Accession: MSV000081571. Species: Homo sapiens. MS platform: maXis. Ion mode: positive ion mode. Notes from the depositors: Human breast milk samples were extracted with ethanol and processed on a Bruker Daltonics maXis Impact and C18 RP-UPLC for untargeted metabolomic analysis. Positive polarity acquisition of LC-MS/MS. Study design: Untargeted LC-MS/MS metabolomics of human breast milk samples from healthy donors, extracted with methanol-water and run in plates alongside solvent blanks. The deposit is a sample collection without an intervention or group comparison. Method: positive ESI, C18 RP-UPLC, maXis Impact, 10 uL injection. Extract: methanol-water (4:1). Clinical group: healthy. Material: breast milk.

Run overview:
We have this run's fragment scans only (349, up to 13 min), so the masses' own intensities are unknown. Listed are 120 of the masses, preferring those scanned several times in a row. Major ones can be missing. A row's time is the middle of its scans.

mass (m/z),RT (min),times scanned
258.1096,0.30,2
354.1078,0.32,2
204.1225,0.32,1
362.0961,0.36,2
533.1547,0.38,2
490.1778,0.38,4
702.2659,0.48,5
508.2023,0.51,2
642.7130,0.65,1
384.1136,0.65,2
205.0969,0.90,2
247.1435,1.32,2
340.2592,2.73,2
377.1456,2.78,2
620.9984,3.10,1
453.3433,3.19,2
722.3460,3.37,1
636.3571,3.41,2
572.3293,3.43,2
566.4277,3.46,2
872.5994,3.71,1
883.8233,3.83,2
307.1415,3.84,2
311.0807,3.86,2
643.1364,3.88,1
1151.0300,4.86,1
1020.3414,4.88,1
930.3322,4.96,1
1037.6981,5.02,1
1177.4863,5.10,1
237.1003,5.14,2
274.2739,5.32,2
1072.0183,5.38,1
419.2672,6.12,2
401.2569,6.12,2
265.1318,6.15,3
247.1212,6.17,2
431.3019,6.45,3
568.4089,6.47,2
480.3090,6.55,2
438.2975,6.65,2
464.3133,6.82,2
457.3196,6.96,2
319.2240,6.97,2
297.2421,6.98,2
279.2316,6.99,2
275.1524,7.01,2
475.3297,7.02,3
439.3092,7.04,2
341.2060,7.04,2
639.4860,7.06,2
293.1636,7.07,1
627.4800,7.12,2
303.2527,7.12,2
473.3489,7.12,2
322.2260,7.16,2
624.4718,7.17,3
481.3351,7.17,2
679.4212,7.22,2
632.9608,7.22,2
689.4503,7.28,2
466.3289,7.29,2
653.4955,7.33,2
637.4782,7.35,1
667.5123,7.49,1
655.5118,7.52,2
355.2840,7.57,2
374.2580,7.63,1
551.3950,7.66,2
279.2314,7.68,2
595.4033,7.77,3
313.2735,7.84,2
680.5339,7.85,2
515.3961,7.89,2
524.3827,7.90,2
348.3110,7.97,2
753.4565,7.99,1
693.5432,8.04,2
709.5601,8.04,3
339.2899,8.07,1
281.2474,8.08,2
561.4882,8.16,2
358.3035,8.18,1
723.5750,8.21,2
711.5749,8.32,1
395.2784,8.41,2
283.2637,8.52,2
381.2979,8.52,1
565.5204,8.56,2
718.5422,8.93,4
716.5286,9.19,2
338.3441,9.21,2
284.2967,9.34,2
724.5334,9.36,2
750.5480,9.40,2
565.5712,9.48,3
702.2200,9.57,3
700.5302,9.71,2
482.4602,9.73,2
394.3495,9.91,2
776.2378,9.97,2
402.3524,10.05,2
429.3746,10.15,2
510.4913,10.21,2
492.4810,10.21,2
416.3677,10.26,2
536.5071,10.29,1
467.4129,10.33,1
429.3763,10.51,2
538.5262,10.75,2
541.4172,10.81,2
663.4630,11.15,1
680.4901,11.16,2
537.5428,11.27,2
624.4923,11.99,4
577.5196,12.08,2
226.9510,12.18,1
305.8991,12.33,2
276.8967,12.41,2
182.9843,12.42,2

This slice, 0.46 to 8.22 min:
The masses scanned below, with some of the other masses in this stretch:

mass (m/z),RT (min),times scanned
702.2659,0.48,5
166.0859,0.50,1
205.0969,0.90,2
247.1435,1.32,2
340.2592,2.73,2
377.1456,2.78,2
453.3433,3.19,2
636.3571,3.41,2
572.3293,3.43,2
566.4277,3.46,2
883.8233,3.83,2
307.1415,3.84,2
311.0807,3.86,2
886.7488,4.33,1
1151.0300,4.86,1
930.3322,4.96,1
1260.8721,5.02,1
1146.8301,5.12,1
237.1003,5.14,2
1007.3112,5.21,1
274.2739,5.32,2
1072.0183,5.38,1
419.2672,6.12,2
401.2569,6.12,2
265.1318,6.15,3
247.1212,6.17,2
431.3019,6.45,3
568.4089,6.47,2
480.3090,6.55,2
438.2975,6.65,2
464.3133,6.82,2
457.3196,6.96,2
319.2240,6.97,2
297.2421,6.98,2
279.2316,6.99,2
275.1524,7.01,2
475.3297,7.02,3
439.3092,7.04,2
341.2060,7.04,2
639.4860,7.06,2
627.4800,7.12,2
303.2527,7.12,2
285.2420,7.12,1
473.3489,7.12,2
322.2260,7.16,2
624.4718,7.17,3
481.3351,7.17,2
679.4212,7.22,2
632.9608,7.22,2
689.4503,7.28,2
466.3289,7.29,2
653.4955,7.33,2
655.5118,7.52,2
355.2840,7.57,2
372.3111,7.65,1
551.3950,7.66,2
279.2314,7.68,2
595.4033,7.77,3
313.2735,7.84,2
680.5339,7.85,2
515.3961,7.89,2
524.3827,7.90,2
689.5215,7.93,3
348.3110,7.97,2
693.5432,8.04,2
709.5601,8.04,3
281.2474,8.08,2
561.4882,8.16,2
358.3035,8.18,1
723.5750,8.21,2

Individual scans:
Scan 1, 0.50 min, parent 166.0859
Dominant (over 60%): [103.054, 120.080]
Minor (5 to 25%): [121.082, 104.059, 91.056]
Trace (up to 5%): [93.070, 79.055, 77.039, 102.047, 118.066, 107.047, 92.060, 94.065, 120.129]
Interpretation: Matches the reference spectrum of Phenylalanine. Formula C9H11NO2, ion [M+H]+, structure NC(Cc1ccccc1)C(=O)O.
Peak assignments:
  79.055 C6H7+ (C3H5NO2 lost)
  93.070 C7H9+ (C2H3NO2 lost)
  103.054 C8H7+ (CH5NO2 lost)
  120.080 C8H10N+ phenylalanine immonium

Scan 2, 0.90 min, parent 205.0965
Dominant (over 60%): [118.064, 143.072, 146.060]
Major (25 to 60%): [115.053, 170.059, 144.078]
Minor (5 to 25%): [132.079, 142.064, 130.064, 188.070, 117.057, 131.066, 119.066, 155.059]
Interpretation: Tentative: Tryptophan (C11H12N2O2, [M+H]+), C(N)(Cc1c[nH]c2ccccc12)C(=O)O, or a close isomer. Belongs to Organoheterocyclic compounds / Indoles and derivatives.
Peak assignments:
  115.053 C9H7+ (C2H6N2O2 lost)
  118.064 C8H8N+ (C3H5NO2 lost)
  142.064 C10H8N+ (CH5NO2 lost)
  143.072 C10H9N+•
  146.060 C9H8NO+ (C2H5NO lost)
  170.059 C11H8NO+ (H2O + NH3 lost)
  188.070 C11H10NO2+ (NH3 lost)

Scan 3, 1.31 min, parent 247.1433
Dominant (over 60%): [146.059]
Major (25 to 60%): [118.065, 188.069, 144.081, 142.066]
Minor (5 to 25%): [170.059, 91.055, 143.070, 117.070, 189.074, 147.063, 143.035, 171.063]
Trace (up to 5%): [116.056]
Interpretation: The ion is C14H19N2O2+.
Peak assignments:
  91.055 C7H7+ (C7H12N2O2 lost)
  117.070 C9H9+ (C5H10N2O2 lost)
  118.065 C8H8N+ (C6H11NO2 lost)
  142.066 C10H8N+ (C4H11NO2 lost)
  144.081 C10H10N+ (C4H9NO2 lost)
  146.059 C9H8NO+ (C5H11NO lost)
  188.069 C11H10NO2+ (C3H9N lost)

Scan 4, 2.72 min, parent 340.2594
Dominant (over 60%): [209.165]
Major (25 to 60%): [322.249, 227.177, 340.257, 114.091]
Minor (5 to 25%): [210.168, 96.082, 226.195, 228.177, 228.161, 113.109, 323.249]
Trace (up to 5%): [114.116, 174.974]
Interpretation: Losses from the precursor: H2O to 322.249. Small ions: 96.082 C6H10N+.

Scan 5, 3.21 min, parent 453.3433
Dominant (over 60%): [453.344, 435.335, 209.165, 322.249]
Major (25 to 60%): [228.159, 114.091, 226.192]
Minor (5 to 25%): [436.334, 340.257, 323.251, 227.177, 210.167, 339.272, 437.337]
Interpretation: The ion is C24H45N4O4+.
Peak assignments:
  114.091 C6H12NO+
  209.165 C12H21N2O+
  226.192 C12H24N3O+
  228.159 C12H22NO3+
  322.249 C18H32N3O2+ (C6H13NO2 lost)
  435.335 C24H43N4O3+ (H2O lost)
  453.344 C24H45N4O4+ precursor

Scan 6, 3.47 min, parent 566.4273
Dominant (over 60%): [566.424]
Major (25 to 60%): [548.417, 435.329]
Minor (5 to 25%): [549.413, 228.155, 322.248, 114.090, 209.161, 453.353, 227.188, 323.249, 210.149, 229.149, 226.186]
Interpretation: Likely formula C30H55N5O5 ([M+H]+, ion C30H56N5O5+). This scan alone may not settle the call.
Peak assignments:
  209.161 C7H21N4O3+
  210.149 C12H20NO2+
  322.248 C18H32N3O2+
  453.353 C25H47N3O4+•
  548.417 C30H54N5O4+ (H2O lost)
  566.424 C30H56N5O5+ precursor
Possible structures for C30H55N5O5 [M+H]+ (probability):
  O=C1CCCCCNC(=O)CCCCCNC(=O)CCCCCNC(=O)CCCCCNC(=O)CCCCCN1, p=0.32
  none of these, p=0.68

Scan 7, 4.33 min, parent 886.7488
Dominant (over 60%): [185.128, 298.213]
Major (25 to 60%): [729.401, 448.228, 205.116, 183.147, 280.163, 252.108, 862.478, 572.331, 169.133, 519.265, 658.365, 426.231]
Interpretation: Unknown.

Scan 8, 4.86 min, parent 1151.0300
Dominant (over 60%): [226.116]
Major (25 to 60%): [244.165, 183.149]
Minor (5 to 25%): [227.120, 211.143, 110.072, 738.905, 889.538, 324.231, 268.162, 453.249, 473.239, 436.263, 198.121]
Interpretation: No annotation.

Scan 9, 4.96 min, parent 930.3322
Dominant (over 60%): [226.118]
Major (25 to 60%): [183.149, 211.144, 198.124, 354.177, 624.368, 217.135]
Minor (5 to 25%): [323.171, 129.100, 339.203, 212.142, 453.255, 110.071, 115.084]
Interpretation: No confident match or formula.

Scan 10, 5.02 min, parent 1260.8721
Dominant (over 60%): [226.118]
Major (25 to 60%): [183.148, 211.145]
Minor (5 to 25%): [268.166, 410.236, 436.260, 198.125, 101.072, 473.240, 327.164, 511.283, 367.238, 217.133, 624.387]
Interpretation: Small ions: 101.072 C4H9N2O+.

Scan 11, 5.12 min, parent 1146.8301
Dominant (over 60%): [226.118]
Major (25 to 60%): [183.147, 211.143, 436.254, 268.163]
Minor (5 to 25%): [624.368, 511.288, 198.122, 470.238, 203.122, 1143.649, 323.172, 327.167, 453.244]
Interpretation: No annotation.

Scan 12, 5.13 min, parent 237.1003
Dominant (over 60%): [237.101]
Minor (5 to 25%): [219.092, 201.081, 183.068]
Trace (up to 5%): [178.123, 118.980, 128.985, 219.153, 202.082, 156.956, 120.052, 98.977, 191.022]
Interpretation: Tentative composition C15H13N2O+. This scan alone may not settle the call.
Peak assignments:
  183.068 C12H9NO+•
  219.092 C15H11N2+ (H2O lost)
  237.101 C15H13N2O+ precursor

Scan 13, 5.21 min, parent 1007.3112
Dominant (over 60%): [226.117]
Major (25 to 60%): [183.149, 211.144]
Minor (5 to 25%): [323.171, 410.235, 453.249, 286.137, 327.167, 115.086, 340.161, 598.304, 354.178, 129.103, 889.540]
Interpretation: Small ions: 129.103 C6H13N2O+, 115.086 C5H11N2O+.

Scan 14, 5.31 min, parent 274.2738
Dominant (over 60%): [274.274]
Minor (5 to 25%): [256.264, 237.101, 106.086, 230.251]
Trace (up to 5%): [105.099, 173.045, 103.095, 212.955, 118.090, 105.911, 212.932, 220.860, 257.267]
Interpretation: The ion is C16H36NO2+.

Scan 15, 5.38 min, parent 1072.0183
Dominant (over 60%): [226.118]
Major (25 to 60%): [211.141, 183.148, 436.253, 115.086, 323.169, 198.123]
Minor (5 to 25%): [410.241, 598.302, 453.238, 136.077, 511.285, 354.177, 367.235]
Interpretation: Small ions: 115.086 C5H11N2O+.

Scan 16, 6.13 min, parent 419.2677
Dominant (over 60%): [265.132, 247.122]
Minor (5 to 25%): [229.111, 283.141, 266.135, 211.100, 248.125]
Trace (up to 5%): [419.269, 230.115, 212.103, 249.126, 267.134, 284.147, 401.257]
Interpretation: Formula candidates: C19H39N4O4S+ 0.15.

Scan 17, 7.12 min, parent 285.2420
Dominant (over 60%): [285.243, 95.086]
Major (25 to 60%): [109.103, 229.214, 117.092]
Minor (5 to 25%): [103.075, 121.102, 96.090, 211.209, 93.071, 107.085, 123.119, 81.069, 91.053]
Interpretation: Tentative composition C17H33O3+.
Peak assignments:
  81.069 C6H9+
  91.053 C7H7+
  95.086 C7H11+ (C10H22O3 lost)
  103.075 C5H11O2+ (C12H22O lost)
  107.085 C8H11+
  117.092 C6H13O2+ (C11H20O lost)
  121.102 C9H13+
  285.243 C17H33O3+ precursor

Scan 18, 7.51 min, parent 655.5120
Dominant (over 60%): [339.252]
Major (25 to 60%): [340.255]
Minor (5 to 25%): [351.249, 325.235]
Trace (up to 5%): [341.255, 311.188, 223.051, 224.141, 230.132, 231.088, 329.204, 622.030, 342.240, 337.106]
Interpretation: Tentative composition C36H72NaO8+.
Peak assignments:
  351.249 C19H36NaO4+

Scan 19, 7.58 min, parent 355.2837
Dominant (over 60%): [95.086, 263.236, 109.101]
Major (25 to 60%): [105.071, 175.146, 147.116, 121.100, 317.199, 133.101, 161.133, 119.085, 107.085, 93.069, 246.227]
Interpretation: Likely formula C21H38O4 ([M+H]+, ion C21H39O4+). Class: Fatty Acyls.
Peak assignments:
  93.069 C7H9+
  95.086 C7H11+
  107.085 C8H11+
  109.101 C8H13+
  119.085 C9H11+
  121.100 C9H13+
  133.101 C10H13+
  147.116 C11H15+
  161.133 C12H17+
  263.236 C18H31O+ (C3H8O3 lost)

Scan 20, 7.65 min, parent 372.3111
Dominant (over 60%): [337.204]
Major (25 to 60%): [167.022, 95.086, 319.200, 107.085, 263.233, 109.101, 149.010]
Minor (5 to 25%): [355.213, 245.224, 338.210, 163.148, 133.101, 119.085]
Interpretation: Appears at about the same time as scan 19, and the two masses fit one molecule, C21H38O4, as [M+H]+ there and [M+NH4]+ here. The ion is then C21H42NO4+.

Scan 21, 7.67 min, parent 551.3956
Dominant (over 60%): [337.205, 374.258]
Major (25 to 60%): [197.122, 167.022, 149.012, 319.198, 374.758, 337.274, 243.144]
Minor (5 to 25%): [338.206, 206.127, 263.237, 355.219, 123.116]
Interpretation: Small ions: 123.116 C9H15+.

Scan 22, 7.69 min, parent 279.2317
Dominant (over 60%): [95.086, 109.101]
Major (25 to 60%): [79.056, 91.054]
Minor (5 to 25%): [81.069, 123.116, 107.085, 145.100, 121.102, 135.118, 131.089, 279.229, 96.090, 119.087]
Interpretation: Likely the lipid FA 18:3 (C18H30O2, [M+H]+).
Peak assignments:
  81.069 C6H9+ (C12H22O2 lost)
  91.054 C7H7+ (C11H24O2 lost)
  95.086 C7H11+ (C11H20O2 lost)
  107.085 C8H11+ (C10H20O2 lost)
  109.101 C8H13+ (C10H18O2 lost)
  123.116 C9H15+ (C9H16O2 lost)
  145.100 C11H13+
  279.229 C18H31O2+ precursor

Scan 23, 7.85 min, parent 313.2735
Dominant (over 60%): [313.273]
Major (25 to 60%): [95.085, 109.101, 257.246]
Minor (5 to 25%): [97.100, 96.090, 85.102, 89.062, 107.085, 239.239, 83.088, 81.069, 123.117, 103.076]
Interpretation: The ion is C19H37O3+.
Peak assignments:
  85.102 C6H13+
  95.085 C7H11+
  103.076 C5H11O2+
  107.085 C8H11+
  109.101 C8H13+
  123.117 C9H15+ (C10H22O3 lost)
  257.246 C16H33O2+ (C3H4O lost)
  313.273 C19H37O3+ precursor

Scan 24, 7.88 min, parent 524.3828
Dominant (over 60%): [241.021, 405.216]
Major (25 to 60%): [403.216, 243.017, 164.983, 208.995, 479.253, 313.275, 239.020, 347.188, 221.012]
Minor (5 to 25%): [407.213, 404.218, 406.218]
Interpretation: Not annotated.

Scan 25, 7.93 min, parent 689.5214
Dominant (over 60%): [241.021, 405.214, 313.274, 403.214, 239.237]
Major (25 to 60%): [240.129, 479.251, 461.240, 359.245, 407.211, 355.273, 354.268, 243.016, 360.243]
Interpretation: No confident match or formula.

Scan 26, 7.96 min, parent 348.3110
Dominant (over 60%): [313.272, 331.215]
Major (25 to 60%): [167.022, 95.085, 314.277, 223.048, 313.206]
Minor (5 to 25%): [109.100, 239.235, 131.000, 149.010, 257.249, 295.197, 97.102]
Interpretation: Likely formula C19H38O4 ([M+NH4]+, ion C19H42NO4+).

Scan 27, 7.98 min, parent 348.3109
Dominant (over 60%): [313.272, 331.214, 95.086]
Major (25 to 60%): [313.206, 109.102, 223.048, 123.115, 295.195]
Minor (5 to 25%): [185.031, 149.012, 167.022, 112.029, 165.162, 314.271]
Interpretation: Likely formula C19H38O4 ([M+NH4]+, ion C19H42NO4+).

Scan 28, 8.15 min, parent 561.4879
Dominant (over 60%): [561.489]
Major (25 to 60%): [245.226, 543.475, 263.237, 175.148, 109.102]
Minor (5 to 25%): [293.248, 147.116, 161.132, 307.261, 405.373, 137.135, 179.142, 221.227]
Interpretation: The ion is C36H65O4+. Class: Fatty Acyls.
Peak assignments:
  109.102 C8H13+
  147.116 C11H15+
  161.132 C12H17+
  175.148 C13H19+
  179.142 C12H19O+
  221.227 C16H29+
  245.226 C18H29+
  263.237 C18H31O+
  293.248 C19H33O2+
  307.261 C20H35O2+
  405.373 C27H49O2+ (C9H16O2 lost)
  543.475 C36H63O3+ (H2O lost)
  561.489 C36H65O4+ precursor

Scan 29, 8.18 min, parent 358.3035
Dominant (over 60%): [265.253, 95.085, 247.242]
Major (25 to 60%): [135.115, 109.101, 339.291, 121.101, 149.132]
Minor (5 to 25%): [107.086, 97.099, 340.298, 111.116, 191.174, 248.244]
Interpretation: A weak lead: MG 18:1, C21H40O4, [M+H]+. The selected precursor is its M+1 isotope peak.

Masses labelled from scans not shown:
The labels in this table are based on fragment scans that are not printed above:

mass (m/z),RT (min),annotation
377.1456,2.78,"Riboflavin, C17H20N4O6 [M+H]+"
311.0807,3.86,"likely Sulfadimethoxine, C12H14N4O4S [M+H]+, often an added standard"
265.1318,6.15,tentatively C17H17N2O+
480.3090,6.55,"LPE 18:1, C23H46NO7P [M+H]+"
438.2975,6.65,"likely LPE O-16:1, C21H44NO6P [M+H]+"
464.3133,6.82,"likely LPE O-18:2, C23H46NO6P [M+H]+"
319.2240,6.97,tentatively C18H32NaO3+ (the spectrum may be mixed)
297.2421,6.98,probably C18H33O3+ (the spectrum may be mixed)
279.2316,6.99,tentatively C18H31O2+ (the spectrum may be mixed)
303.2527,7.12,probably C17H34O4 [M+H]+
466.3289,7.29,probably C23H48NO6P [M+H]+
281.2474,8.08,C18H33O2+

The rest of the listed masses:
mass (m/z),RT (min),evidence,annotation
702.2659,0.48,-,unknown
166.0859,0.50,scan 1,"putatively Phenylalanine, C9H11NO2 [M+H]+"
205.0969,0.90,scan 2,"tentatively Tryptophan or an isomer, C11H12N2O2 [M+H]+"
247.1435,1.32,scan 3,C14H19N2O2+
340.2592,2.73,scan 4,unknown
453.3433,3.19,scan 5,C24H45N4O4+
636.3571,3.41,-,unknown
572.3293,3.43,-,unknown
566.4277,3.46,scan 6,probably C30H55N5O5 [M+H]+
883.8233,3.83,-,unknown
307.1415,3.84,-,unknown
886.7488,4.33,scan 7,unknown
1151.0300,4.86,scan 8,unknown
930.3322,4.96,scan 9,unknown
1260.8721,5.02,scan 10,unknown
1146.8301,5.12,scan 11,unknown
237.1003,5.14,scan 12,tentatively C15H13N2O+
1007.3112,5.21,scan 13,unknown
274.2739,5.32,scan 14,probably C16H36NO2+
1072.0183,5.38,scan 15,unknown
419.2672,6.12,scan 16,unknown
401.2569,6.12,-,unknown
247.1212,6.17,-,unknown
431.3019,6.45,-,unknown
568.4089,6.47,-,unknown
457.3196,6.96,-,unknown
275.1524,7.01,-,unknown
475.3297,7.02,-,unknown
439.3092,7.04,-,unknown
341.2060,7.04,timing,probably [M+K]+ of the molecule that gives 303.2527 (C17H34O4)
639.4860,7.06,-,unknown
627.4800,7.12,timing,probably [2M+Na]+ of the molecule that gives 303.2527 (C17H34O4)
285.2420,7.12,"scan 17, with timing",probably [M+H-H2O]+ of the molecule that gives 303.2527 (C17H34O4)
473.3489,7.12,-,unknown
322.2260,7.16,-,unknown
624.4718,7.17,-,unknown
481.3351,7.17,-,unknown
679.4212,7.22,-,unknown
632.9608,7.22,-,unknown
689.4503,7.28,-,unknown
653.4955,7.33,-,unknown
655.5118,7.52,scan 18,tentatively C36H72NaO8+
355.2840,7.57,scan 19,probably C21H38O4 [M+H]+
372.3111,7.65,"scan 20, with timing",probably [M+NH4]+ of the molecule that gives 355.2840 (C21H38O4)
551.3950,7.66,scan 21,unknown
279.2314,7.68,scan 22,"likely FA 18:3, C18H30O2 [M+H]+"
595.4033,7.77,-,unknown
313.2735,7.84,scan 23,C19H37O3+
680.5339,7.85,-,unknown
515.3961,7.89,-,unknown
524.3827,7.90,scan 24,unknown
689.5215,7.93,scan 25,unknown
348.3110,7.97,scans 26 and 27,probably C19H38O4 [M+NH4]+
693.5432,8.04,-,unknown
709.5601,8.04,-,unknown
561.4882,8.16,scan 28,C36H65O4+
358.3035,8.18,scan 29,perhaps an isotope peak of C21H41O4+
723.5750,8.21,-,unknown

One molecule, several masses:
- At 7.12 min, 4 masses probably come from one molecule, C17H34O4: 303.2527 [M+H]+, 341.2060 [M+K]+, 285.2420 [M+H-H2O]+ and 627.4800 [2M+Na]+.
- At 7.57 min, 2 masses probably come from one molecule, C21H38O4: 355.2840 [M+H]+ and 372.3111 [M+NH4]+.